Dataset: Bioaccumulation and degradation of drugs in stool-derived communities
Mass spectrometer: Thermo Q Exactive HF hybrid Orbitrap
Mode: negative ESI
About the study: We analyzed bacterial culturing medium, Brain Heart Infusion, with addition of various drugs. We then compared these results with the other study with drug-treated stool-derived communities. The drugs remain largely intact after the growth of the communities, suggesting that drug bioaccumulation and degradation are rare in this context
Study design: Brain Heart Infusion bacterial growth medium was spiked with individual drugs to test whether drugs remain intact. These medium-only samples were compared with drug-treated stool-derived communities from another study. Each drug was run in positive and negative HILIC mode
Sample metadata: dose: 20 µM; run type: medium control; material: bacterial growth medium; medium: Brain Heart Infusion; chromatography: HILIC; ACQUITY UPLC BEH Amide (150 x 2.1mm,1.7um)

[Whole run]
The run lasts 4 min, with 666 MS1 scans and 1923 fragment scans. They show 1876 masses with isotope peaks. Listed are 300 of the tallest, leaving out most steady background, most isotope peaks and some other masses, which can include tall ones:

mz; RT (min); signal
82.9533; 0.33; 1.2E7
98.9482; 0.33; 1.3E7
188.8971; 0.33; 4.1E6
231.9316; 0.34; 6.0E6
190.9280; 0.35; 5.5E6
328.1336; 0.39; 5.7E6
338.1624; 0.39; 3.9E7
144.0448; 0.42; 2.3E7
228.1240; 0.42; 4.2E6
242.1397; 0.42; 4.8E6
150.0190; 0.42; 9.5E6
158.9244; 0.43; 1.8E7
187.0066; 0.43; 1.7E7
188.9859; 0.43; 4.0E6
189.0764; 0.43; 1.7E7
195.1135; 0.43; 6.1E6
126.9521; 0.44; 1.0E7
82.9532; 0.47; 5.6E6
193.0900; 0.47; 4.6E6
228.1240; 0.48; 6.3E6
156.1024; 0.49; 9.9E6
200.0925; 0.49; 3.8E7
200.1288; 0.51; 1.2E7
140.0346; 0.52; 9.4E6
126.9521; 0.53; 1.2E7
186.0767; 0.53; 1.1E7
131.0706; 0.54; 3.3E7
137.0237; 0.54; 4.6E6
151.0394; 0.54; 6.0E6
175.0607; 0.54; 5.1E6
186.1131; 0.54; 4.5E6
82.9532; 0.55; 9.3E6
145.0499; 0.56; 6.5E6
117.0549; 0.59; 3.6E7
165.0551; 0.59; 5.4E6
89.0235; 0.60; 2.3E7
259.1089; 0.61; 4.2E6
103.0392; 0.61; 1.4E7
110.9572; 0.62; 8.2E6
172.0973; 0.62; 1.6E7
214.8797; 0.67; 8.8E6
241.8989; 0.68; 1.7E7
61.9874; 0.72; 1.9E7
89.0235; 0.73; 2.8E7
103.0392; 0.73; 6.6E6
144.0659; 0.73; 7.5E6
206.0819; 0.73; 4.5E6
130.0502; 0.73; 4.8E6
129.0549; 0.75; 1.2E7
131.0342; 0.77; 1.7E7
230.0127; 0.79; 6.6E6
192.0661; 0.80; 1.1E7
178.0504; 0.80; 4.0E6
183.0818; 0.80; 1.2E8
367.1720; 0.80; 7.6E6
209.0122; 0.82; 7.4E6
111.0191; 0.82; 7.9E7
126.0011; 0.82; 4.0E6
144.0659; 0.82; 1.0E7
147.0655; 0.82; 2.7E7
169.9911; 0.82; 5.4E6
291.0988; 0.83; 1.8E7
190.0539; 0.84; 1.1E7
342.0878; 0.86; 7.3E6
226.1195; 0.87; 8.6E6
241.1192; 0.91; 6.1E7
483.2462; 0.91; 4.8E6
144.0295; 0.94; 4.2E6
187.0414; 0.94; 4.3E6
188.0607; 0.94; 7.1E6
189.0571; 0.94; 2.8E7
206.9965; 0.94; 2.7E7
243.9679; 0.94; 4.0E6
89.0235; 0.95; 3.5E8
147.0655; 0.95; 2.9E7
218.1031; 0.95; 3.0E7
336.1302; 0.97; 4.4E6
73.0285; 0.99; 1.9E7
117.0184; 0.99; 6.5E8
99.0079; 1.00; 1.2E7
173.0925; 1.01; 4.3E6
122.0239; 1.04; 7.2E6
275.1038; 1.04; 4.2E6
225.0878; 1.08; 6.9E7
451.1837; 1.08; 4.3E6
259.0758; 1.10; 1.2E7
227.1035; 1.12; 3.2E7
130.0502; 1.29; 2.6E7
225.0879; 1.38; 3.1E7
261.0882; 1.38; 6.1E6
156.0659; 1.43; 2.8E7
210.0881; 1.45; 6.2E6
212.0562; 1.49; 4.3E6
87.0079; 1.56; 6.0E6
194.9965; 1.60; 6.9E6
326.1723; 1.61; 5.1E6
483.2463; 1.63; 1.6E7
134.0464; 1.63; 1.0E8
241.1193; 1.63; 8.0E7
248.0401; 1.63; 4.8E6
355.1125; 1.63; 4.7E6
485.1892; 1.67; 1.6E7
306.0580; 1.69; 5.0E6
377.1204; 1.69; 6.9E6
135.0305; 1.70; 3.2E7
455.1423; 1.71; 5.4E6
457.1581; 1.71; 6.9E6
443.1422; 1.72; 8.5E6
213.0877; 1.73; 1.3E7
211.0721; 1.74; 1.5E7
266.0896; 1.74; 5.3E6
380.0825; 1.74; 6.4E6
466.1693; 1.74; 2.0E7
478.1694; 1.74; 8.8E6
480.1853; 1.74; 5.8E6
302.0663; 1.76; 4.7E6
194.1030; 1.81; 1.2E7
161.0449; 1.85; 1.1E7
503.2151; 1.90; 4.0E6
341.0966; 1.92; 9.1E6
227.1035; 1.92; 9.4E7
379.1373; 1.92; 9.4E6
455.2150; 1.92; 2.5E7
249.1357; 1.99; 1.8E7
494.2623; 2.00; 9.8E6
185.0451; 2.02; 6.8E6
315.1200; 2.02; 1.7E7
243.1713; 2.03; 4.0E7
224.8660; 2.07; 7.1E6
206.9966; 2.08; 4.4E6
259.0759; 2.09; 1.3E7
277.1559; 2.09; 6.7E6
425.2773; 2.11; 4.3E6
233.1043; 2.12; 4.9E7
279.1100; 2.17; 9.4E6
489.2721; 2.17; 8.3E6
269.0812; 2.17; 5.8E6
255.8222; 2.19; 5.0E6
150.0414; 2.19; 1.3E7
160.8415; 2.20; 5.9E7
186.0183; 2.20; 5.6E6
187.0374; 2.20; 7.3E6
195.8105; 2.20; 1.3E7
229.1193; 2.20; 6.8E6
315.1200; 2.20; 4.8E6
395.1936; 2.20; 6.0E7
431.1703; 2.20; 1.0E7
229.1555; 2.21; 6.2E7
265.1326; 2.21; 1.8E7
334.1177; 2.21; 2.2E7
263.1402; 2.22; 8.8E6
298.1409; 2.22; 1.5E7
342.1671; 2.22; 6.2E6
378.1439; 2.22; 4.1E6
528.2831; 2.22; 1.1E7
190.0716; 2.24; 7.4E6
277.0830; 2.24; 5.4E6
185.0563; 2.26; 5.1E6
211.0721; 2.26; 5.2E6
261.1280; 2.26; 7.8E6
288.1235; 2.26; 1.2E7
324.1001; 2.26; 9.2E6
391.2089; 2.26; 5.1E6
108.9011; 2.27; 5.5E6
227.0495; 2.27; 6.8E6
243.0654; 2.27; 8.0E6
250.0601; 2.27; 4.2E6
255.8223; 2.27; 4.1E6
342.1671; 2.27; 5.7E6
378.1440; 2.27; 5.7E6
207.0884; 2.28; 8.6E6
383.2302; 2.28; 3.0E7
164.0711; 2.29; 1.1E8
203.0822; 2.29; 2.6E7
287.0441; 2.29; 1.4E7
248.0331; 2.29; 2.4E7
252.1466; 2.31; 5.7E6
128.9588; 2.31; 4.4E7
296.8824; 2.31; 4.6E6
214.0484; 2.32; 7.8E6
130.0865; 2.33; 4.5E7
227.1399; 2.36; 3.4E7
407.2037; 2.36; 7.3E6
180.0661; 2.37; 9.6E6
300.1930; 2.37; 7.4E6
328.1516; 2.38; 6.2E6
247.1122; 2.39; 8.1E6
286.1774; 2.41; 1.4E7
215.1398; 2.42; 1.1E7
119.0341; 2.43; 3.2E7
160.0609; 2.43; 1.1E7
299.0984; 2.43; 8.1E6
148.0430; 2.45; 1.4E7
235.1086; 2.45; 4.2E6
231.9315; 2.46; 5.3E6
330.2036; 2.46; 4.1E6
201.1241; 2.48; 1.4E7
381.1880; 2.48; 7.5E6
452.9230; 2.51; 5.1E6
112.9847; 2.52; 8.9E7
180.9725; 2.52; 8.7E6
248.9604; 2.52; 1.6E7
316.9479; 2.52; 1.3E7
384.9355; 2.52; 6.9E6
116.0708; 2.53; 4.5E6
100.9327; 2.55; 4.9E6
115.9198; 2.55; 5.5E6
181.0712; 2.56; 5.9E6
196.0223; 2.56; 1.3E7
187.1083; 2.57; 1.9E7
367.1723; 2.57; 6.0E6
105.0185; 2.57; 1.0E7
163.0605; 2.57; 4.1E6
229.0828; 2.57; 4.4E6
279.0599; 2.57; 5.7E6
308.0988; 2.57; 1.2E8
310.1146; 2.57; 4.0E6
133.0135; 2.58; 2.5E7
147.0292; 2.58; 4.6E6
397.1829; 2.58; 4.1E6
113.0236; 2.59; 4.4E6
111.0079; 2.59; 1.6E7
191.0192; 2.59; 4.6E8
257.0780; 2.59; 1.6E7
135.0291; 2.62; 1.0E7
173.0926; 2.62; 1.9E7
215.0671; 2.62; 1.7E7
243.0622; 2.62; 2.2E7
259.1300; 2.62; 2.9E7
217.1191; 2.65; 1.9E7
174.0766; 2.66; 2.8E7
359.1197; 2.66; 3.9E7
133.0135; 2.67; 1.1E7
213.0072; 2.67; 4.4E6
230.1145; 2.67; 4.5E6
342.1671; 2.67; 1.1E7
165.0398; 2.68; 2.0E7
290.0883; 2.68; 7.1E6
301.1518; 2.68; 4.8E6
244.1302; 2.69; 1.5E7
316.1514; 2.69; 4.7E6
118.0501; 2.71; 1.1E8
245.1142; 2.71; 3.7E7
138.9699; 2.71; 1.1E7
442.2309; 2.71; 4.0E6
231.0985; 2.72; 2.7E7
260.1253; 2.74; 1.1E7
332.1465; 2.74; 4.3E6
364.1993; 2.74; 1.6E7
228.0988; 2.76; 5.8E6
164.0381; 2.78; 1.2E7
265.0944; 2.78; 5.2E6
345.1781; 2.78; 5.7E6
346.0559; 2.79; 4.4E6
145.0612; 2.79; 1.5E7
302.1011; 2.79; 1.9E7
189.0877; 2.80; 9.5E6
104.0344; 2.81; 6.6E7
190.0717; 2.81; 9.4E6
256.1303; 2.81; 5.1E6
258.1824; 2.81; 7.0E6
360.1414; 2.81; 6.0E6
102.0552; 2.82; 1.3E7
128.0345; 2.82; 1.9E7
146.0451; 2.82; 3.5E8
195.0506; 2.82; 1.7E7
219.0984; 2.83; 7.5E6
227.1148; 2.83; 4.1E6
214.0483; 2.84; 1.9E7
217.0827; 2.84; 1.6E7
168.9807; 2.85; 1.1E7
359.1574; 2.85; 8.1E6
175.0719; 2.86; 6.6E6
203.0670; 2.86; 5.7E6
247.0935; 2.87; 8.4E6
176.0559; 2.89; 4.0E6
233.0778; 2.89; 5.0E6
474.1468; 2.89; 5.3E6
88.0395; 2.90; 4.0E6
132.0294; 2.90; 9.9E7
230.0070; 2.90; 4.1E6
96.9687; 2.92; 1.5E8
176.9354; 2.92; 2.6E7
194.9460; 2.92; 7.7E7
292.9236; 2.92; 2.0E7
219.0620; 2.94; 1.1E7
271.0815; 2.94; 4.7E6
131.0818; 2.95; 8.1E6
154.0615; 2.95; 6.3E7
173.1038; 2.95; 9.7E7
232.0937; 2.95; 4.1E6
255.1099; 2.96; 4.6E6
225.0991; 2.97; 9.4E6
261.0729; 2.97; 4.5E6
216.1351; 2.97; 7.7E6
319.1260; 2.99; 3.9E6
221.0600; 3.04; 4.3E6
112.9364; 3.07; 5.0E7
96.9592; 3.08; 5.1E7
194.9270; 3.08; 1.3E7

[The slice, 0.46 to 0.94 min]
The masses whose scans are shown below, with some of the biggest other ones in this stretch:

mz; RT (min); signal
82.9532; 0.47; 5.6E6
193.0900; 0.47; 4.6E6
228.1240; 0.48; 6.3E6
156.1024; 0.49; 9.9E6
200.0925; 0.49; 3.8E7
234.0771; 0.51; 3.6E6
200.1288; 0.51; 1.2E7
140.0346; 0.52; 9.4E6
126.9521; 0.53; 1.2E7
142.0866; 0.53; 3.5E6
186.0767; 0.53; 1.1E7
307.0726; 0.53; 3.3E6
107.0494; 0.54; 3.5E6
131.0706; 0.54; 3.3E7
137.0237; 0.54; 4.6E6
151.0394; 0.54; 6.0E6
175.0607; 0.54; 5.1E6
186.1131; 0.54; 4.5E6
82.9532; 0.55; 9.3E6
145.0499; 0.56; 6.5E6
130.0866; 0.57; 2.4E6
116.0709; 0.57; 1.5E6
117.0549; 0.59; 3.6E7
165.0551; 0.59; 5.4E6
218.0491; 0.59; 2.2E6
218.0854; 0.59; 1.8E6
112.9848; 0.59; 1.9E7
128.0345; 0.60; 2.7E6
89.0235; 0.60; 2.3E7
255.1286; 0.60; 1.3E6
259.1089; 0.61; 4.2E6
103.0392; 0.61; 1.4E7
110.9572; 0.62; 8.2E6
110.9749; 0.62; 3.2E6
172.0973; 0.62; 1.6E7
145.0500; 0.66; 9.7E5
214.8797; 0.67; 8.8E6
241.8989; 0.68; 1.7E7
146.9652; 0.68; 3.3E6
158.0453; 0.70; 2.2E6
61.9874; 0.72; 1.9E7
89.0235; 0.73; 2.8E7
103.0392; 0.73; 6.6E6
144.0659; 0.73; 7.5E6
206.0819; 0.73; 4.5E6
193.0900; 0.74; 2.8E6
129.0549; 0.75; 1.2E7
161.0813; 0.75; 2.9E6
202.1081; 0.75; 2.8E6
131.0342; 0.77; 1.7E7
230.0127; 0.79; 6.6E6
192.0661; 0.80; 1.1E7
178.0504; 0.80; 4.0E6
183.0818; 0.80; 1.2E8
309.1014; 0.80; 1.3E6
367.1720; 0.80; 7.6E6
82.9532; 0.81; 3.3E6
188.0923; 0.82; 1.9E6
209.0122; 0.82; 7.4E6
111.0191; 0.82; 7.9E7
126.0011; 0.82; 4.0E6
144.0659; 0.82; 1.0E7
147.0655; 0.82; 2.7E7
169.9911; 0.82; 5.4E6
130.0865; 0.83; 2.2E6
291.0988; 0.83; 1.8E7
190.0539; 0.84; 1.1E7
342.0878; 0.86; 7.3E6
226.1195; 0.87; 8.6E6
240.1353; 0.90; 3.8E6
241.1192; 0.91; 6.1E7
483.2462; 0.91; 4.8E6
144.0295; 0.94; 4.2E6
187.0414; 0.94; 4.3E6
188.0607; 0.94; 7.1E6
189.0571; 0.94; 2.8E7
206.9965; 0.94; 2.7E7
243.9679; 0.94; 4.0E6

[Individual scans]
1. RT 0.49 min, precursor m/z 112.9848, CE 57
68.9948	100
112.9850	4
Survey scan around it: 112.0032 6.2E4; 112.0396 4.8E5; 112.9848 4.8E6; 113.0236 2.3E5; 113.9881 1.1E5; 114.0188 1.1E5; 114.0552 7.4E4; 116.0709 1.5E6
Tentatively Trifluoroacetic acid, O=C(O)C(F)(F)F (C2HF3O2, [M-H]-).
Candidates for C2HF3O2 [M-H]-, with the chance of each: Trifluoroacetic acid, O=C(O)C(F)(F)F, p=60%; other, p=40%

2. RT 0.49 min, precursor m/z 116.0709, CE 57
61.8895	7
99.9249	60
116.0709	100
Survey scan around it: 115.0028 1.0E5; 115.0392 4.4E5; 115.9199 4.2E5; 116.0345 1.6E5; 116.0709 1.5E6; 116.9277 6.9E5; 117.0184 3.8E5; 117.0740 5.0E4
Composition C5H10NO2-; not identified further. A better scan would help confirm this.

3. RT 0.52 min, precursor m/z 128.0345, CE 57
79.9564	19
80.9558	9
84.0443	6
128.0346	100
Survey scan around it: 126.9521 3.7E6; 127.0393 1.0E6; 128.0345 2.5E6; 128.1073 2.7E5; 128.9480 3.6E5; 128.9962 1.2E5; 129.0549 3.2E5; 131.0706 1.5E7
Best ion formula, uncertain: C5H6NO3-. A better scan would help confirm this.

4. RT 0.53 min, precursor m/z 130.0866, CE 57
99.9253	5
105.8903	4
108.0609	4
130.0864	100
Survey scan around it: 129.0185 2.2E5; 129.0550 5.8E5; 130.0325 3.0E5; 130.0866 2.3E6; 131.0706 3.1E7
Best ion formula, uncertain: C6H12NO2-.

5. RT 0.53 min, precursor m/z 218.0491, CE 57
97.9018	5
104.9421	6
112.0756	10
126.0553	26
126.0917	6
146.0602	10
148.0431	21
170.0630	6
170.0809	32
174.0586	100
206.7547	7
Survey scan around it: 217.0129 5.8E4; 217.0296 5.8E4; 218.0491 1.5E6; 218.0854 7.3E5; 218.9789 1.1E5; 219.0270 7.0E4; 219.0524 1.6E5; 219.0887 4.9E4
Ion C8H12NO4S-, likely [M-H]- of C8H13NO4S; structure open. Likely class: Carboxylic acids and derivatives.
Candidates for C8H13NO4S [M-H]-, with the chance of each: CSCCC(NC(=O)C(C)=O)C(=O)O (in silico), p=21%; other, p=79%

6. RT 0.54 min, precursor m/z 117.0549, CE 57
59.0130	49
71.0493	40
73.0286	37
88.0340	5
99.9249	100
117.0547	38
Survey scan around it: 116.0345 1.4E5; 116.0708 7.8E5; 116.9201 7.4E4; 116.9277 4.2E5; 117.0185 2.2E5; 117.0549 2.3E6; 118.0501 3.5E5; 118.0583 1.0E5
Composition C5H9O3-; not identified further.

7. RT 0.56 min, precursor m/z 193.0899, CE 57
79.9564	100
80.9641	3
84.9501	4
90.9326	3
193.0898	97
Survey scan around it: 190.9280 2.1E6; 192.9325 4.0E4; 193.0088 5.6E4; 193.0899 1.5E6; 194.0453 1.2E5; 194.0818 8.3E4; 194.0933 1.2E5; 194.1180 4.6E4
Tentatively octane-1-sulfonic acid, CCCCCCCCS(=O)(=O)O (C8H18O3S, [M-H]-). Likely class: Organic sulfonic acids and derivatives.
Candidates for C8H18O3S [M-H]-, with the chance of each: octane-1-sulfonic acid, CCCCCCCCS(=O)(=O)O, p=66%; other, p=34%

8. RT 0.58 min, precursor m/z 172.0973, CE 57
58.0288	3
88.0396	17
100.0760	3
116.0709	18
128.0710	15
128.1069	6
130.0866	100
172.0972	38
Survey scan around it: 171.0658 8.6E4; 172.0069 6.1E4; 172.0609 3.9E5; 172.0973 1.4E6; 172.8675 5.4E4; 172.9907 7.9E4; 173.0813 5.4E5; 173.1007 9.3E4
Ion C8H14NO3-, likely [M-H]- of C8H15NO3; structure open.
Candidates for C8H15NO3 [M-H]-, with the chance of each: N-acetyl-l-leucine, CC(=O)NC(CC(C)C)C(=O)O, p=44%; N-Acetyl-allo-isoleucine, CCC(C)C(NC(C)=O)C(=O)O, p=8%; other, p=48%

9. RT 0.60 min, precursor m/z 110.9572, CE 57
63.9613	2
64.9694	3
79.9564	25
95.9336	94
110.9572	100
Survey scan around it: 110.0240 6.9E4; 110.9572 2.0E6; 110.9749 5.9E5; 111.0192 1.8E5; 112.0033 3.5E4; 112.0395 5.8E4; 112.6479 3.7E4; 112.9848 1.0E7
Tentatively (sulfanylsulfonyl)methane, CS(=O)(=O)S (CH4O2S2, [M-H]-). Likely class: Sulfonyls.
Candidates for CH4O2S2 [M-H]-, with the chance of each: (sulfanylsulfonyl)methane, CS(=O)(=O)S, p=53%; sulfinosulfanylmethane, CSS(=O)O, p=14%; other, p=33%

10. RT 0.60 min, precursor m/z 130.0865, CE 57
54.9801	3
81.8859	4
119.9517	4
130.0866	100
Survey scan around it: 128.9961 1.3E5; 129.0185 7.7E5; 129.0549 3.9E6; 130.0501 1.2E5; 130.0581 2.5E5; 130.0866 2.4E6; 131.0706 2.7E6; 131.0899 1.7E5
Best ion formula, uncertain: C6H12NO2-.

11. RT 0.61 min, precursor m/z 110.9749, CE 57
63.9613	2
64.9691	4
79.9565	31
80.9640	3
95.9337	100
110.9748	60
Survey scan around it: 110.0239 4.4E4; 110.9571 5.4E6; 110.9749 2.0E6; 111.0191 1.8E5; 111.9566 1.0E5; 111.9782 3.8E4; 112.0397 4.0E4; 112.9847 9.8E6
Reads as inorganic or metal-containing ion. The spectrum may be mixed.

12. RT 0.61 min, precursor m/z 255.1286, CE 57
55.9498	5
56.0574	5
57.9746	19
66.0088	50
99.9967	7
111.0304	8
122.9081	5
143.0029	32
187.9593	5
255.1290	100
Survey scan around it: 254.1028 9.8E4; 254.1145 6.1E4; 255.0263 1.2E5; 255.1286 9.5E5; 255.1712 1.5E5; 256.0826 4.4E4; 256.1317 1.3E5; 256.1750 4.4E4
Ion C11H19N4OS-, likely [M-H]- of C11H20N4OS; structure open.

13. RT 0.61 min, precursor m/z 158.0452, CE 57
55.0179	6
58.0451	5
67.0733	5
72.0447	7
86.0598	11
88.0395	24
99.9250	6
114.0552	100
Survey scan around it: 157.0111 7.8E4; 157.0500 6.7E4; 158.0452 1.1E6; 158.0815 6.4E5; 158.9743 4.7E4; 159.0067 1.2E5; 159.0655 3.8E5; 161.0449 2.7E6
Ion C6H8NO4-, likely [M-H]- of C6H9NO4; structure open.
Candidates for C6H9NO4 [M-H]-, with the chance of each: 2-(2-oxopropanoylamino)propanoic acid, CC(=O)C(=O)NC(C)C(=O)O, p=30%; other, p=70%

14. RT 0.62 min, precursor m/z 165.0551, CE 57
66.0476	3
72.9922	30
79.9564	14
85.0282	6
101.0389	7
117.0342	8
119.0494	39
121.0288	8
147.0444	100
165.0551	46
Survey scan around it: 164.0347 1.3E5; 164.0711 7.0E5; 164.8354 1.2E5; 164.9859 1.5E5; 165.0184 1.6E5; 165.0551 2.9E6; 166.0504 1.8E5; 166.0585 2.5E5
3-phenyllactic acid, C9H10O3, [M-H]-, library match (level 2). SMILES O=C(O)C(O)Cc1ccccc1

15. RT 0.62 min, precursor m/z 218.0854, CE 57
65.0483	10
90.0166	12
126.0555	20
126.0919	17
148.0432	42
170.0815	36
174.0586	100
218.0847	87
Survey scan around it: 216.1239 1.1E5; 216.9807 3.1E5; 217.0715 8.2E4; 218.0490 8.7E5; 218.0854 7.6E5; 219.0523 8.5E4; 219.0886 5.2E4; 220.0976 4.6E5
Ion C9H16NO3S-, likely [M-H]- of C9H17NO3S; structure open. Likely class: Carboxylic acids and derivatives.
Candidates for C9H17NO3S [M-H]-, with the chance of each: Met-C4:0, CCCC(=O)NC(CCSC)C(=O)O, p=43%; 2-(2-methylpropanoylamino)-4-methylsulfanylbutanoic acid, CSCCC(NC(=O)C(C)C)C(=O)O (in silico), p=5%; CSCCC(NC(C)CC=O)C(=O)O (in silico), p=4%; other, p=48%

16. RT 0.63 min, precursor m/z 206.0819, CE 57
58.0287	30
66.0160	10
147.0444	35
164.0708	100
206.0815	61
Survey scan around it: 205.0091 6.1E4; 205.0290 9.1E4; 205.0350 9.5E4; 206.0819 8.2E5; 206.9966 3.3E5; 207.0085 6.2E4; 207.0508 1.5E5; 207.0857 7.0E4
Composition C11H12NO3-; not identified further.

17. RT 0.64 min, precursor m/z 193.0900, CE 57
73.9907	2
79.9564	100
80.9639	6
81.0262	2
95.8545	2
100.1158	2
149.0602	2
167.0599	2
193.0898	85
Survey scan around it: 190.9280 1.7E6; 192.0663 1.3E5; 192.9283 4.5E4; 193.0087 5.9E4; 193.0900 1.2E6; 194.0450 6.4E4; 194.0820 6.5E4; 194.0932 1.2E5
Ion C8H17O3S-, likely [M-H]- of C8H18O3S; structure open.
Candidates for C8H18O3S [M-H]-, with the chance of each: octane-1-sulfonic acid, CCCCCCCCS(=O)(=O)O, p=30%; other, p=70%

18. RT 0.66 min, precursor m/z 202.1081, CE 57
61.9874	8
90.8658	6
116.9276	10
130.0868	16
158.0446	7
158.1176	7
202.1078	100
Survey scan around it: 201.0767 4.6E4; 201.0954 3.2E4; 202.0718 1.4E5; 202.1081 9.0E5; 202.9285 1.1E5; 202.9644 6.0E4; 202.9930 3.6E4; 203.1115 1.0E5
Composition C9H16NO4-; not identified further.

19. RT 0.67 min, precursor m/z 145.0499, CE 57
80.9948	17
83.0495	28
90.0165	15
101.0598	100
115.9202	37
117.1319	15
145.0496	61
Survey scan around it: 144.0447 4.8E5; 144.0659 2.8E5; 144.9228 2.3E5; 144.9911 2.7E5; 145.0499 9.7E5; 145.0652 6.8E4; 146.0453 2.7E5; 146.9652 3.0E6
Composition C6H9O4-; not identified further. Likely class: Fatty Acyls.

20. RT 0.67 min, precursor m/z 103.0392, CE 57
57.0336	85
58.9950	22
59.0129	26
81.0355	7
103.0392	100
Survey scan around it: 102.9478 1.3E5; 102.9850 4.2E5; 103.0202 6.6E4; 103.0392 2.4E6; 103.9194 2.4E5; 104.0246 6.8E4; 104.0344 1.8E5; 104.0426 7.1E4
Composition C4H7O3-; not identified further.

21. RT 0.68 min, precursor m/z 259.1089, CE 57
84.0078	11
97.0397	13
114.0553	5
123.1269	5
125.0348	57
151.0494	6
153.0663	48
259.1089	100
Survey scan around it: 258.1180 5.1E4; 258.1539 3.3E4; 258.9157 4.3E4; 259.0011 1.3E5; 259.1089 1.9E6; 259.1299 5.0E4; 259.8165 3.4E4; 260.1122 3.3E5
cyclo(tyrosyl-prolyl), O=C1NC(Cc2ccc(O)cc2)C(=O)N2CCCC12 or a close isomer (C14H16N2O3, [M-H]-). Likely class: Carboxylic acids and derivatives.

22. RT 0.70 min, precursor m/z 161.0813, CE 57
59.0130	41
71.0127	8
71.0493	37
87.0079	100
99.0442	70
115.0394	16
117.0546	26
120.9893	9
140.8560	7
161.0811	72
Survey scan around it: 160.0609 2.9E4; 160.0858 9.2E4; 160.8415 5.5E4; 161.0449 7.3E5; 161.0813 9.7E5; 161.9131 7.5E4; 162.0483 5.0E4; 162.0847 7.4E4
Composition C7H13O4-; not identified further.

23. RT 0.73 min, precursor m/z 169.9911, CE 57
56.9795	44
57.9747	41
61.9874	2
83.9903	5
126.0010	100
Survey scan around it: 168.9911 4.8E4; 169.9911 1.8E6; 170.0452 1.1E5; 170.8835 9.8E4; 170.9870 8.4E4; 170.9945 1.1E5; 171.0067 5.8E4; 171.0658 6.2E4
Ion C6H4NO3S-, likely [M-H]- of C6H5NO3S; structure open.
Candidates for C6H5NO3S [M-H]-, with the chance of each: 2-acetyl-1,3-thiazole-4-carboxylic acid, CC(=O)c1nc(C(=O)O)cs1, p=23%; 5-acetyl-1,3-thiazole-2-carboxylic acid, CC(=O)c1cnc(C(=O)O)s1, p=4%; 2-acetyl-1,3-thiazole-5-carboxylic acid, CC(=O)c1ncc(C(=O)O)s1, p=3%; other, p=70%

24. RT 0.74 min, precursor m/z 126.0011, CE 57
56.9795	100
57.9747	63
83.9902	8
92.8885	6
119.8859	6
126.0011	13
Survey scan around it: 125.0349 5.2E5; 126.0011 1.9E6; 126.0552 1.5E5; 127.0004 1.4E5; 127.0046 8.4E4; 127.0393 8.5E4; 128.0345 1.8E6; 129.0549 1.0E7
Comes out with scan 23, which has this ion among its fragments, so it may be a piece broken off in the ion source. From this scan alone: Ion C5H4NOS-, likely [M-H]- of C5H5NOS; structure open.
Candidates for C5H5NOS [M-H]-, with the chance of each: 2-sulfanyl-1H-pyridin-4-one, O=c1cc[nH]c(S)c1, p=11%; 2-Acetylthiazole, CC(=O)c1nccs1, p=4%; other, p=85%

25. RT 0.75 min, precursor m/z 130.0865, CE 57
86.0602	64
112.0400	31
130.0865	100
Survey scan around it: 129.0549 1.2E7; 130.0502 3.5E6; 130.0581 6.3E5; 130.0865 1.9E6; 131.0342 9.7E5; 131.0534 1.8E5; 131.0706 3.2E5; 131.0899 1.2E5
Ion C6H12NO2-, likely [M-H]- of C6H13NO2; structure open.
Candidates for C6H13NO2 [M-H]-, with the chance of each: Leucine, CC(C)CC(N)C(=O)O, p=6%; Isoleucine, CCC(C)C(N)C(=O)O, p=4%; other, p=90%

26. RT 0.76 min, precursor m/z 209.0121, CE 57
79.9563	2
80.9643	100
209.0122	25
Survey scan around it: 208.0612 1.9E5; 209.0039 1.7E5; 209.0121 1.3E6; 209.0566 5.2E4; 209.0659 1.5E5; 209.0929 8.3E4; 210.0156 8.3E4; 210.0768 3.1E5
Ion C6H9O6S-, likely [M-H]- of C6H10O6S; structure open.

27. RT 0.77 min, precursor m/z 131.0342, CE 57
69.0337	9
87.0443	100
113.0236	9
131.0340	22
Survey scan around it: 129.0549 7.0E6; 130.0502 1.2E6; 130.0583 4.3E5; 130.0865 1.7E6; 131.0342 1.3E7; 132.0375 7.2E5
Composition C5H7O4-; not identified further.

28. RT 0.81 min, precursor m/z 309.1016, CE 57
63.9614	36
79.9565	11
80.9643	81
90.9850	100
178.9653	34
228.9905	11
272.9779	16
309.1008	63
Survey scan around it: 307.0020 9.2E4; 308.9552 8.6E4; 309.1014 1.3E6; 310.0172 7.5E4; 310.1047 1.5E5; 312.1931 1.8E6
Ion C12H21O7S-, likely [M-H]- of C12H22O7S; structure open. Likely class: Fatty Acyls.
Candidates for C12H22O7S [M-H]-, with the chance of each: 4-(2-ethylhexoxy)-4-oxo-2-sulfobutanoic acid, CCCCC(CC)COC(=O)CC(C(=O)O)S(=O)(=O)O, p=16%; 4-(2-ethylhexoxy)-4-oxo-3-sulfobutanoic acid, CCCCC(CC)COC(=O)C(CC(=O)O)S(=O)(=O)O, p=12%; 4-octoxy-4-oxo-3-sulfobutanoic acid, CCCCCCCCOC(=O)C(CC(=O)O)S(=O)(=O)O, p=8%; 4-octan-2-yloxy-4-oxo-3-sulfobutanoic acid, CCCCCCC(C)OC(=O)C(CC(=O)O)S(=O)(=O)O, p=5%; other, p=59%

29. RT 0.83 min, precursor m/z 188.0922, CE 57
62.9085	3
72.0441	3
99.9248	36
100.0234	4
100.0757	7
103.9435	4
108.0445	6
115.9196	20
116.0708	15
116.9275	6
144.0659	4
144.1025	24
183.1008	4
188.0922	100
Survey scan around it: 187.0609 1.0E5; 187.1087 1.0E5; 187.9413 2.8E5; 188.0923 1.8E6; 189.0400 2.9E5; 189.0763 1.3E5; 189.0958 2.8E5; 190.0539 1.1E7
Ion C8H14NO4-, likely [M-H]- of C8H15NO4; structure open.

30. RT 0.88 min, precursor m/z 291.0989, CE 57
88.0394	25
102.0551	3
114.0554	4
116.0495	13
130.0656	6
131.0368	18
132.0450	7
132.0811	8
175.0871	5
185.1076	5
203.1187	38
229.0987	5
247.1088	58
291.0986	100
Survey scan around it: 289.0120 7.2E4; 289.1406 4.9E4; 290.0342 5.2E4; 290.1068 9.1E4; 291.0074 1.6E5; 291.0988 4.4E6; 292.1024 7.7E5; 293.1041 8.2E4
Best ion formula, uncertain: C14H15N2O5-.

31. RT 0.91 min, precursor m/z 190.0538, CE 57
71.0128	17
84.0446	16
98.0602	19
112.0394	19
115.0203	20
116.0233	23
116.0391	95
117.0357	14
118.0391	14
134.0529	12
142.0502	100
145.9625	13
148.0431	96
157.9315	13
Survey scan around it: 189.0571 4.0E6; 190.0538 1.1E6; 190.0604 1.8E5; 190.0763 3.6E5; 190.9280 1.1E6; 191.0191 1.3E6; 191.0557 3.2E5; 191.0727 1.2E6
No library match. No confident formula. Losses from the precursor: C2H2O to 148.0431, CH4S to 142.0502, C2H5NO2 to 115.0203.

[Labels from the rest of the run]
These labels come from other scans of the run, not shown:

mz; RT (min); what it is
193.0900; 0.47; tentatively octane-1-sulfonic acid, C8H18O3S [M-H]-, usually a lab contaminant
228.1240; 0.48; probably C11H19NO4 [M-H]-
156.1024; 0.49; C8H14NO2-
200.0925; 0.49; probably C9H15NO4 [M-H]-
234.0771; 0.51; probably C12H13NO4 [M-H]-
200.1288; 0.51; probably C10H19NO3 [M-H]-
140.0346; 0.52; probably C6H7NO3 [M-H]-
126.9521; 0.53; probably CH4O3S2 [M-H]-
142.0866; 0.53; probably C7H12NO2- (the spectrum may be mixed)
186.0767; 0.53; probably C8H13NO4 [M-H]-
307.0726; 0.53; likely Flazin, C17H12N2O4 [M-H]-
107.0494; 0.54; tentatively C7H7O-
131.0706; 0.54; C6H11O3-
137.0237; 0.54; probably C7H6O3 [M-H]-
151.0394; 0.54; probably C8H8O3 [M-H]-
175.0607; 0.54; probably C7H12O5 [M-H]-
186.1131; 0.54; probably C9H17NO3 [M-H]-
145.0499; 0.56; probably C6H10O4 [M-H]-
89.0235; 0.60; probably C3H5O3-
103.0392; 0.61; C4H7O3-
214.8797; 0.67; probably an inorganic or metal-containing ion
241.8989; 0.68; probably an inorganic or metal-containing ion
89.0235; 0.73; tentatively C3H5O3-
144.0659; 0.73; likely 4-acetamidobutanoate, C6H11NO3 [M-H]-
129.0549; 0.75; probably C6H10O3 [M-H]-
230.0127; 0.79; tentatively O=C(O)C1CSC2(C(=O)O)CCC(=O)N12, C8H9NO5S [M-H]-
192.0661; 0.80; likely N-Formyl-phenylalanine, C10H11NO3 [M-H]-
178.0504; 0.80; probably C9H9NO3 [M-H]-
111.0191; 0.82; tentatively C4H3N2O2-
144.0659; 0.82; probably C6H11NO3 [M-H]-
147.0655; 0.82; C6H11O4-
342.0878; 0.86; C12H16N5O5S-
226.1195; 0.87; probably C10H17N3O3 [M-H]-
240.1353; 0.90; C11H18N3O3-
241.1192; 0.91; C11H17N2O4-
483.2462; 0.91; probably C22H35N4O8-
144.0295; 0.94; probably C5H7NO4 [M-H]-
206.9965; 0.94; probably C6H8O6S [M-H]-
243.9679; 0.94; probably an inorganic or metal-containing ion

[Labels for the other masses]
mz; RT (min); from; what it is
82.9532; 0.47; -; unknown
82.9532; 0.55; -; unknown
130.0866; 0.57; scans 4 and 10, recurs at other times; tentatively C6H12NO2- (perhaps background, or a peak's tail)
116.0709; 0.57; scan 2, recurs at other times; probably C5H10NO2- (perhaps background, or a peak's tail)
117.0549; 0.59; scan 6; C5H9O3-
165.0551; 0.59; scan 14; putatively 3-phenyllactic acid, C9H10O3 [M-H]-
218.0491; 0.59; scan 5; probably C8H13NO4S [M-H]-
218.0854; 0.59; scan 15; probably C9H17NO3S [M-H]-
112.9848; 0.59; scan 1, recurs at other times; tentatively Trifluoroacetic acid, C2HF3O2 [M-H]-, usually a lab contaminant (perhaps background, or a peak's tail)
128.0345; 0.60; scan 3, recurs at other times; tentatively C5H6NO3- (perhaps background, or a peak's tail)
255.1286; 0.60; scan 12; probably C11H20N4OS [M-H]-
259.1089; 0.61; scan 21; cyclo(tyrosyl-prolyl) or an isomer, C14H16N2O3 [M-H]-
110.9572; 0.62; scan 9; tentatively (sulfanylsulfonyl)methane, CH4O2S2 [M-H]-
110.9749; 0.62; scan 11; probably an inorganic or metal-containing ion
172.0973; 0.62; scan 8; probably C8H15NO3 [M-H]-
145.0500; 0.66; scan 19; C6H9O4-
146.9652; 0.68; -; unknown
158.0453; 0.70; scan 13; probably C6H9NO4 [M-H]-
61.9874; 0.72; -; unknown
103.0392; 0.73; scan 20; C4H7O3-
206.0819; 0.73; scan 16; C11H12NO3-
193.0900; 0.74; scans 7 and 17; tentatively octane-1-sulfonic acid, C8H18O3S [M-H]-, usually a lab contaminant
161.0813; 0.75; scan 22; C7H13O4-
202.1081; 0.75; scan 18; C9H16NO4-
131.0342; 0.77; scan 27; C5H7O4-
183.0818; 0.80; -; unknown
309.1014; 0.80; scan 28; probably C12H22O7S [M-H]-
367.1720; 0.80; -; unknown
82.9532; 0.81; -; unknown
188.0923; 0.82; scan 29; probably C8H15NO4 [M-H]-
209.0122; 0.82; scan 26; probably C6H10O6S [M-H]-
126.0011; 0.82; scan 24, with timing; C5H4NOS-, probably an in-source fragment of the molecule that gives 169.9911 (C6H5NO3S)
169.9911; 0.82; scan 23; probably C6H5NO3S [M-H]-
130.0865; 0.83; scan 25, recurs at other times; probably C6H13NO2 [M-H]- (perhaps background, or a peak's tail)
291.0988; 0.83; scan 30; tentatively C14H15N2O5-
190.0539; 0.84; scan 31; unknown
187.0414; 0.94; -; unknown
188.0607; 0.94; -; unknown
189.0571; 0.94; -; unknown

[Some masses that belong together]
- At 0.82 min, 2 masses probably come from one molecule, C6H5NO3S: 169.9911 [M-H]- and 126.0011 fragment.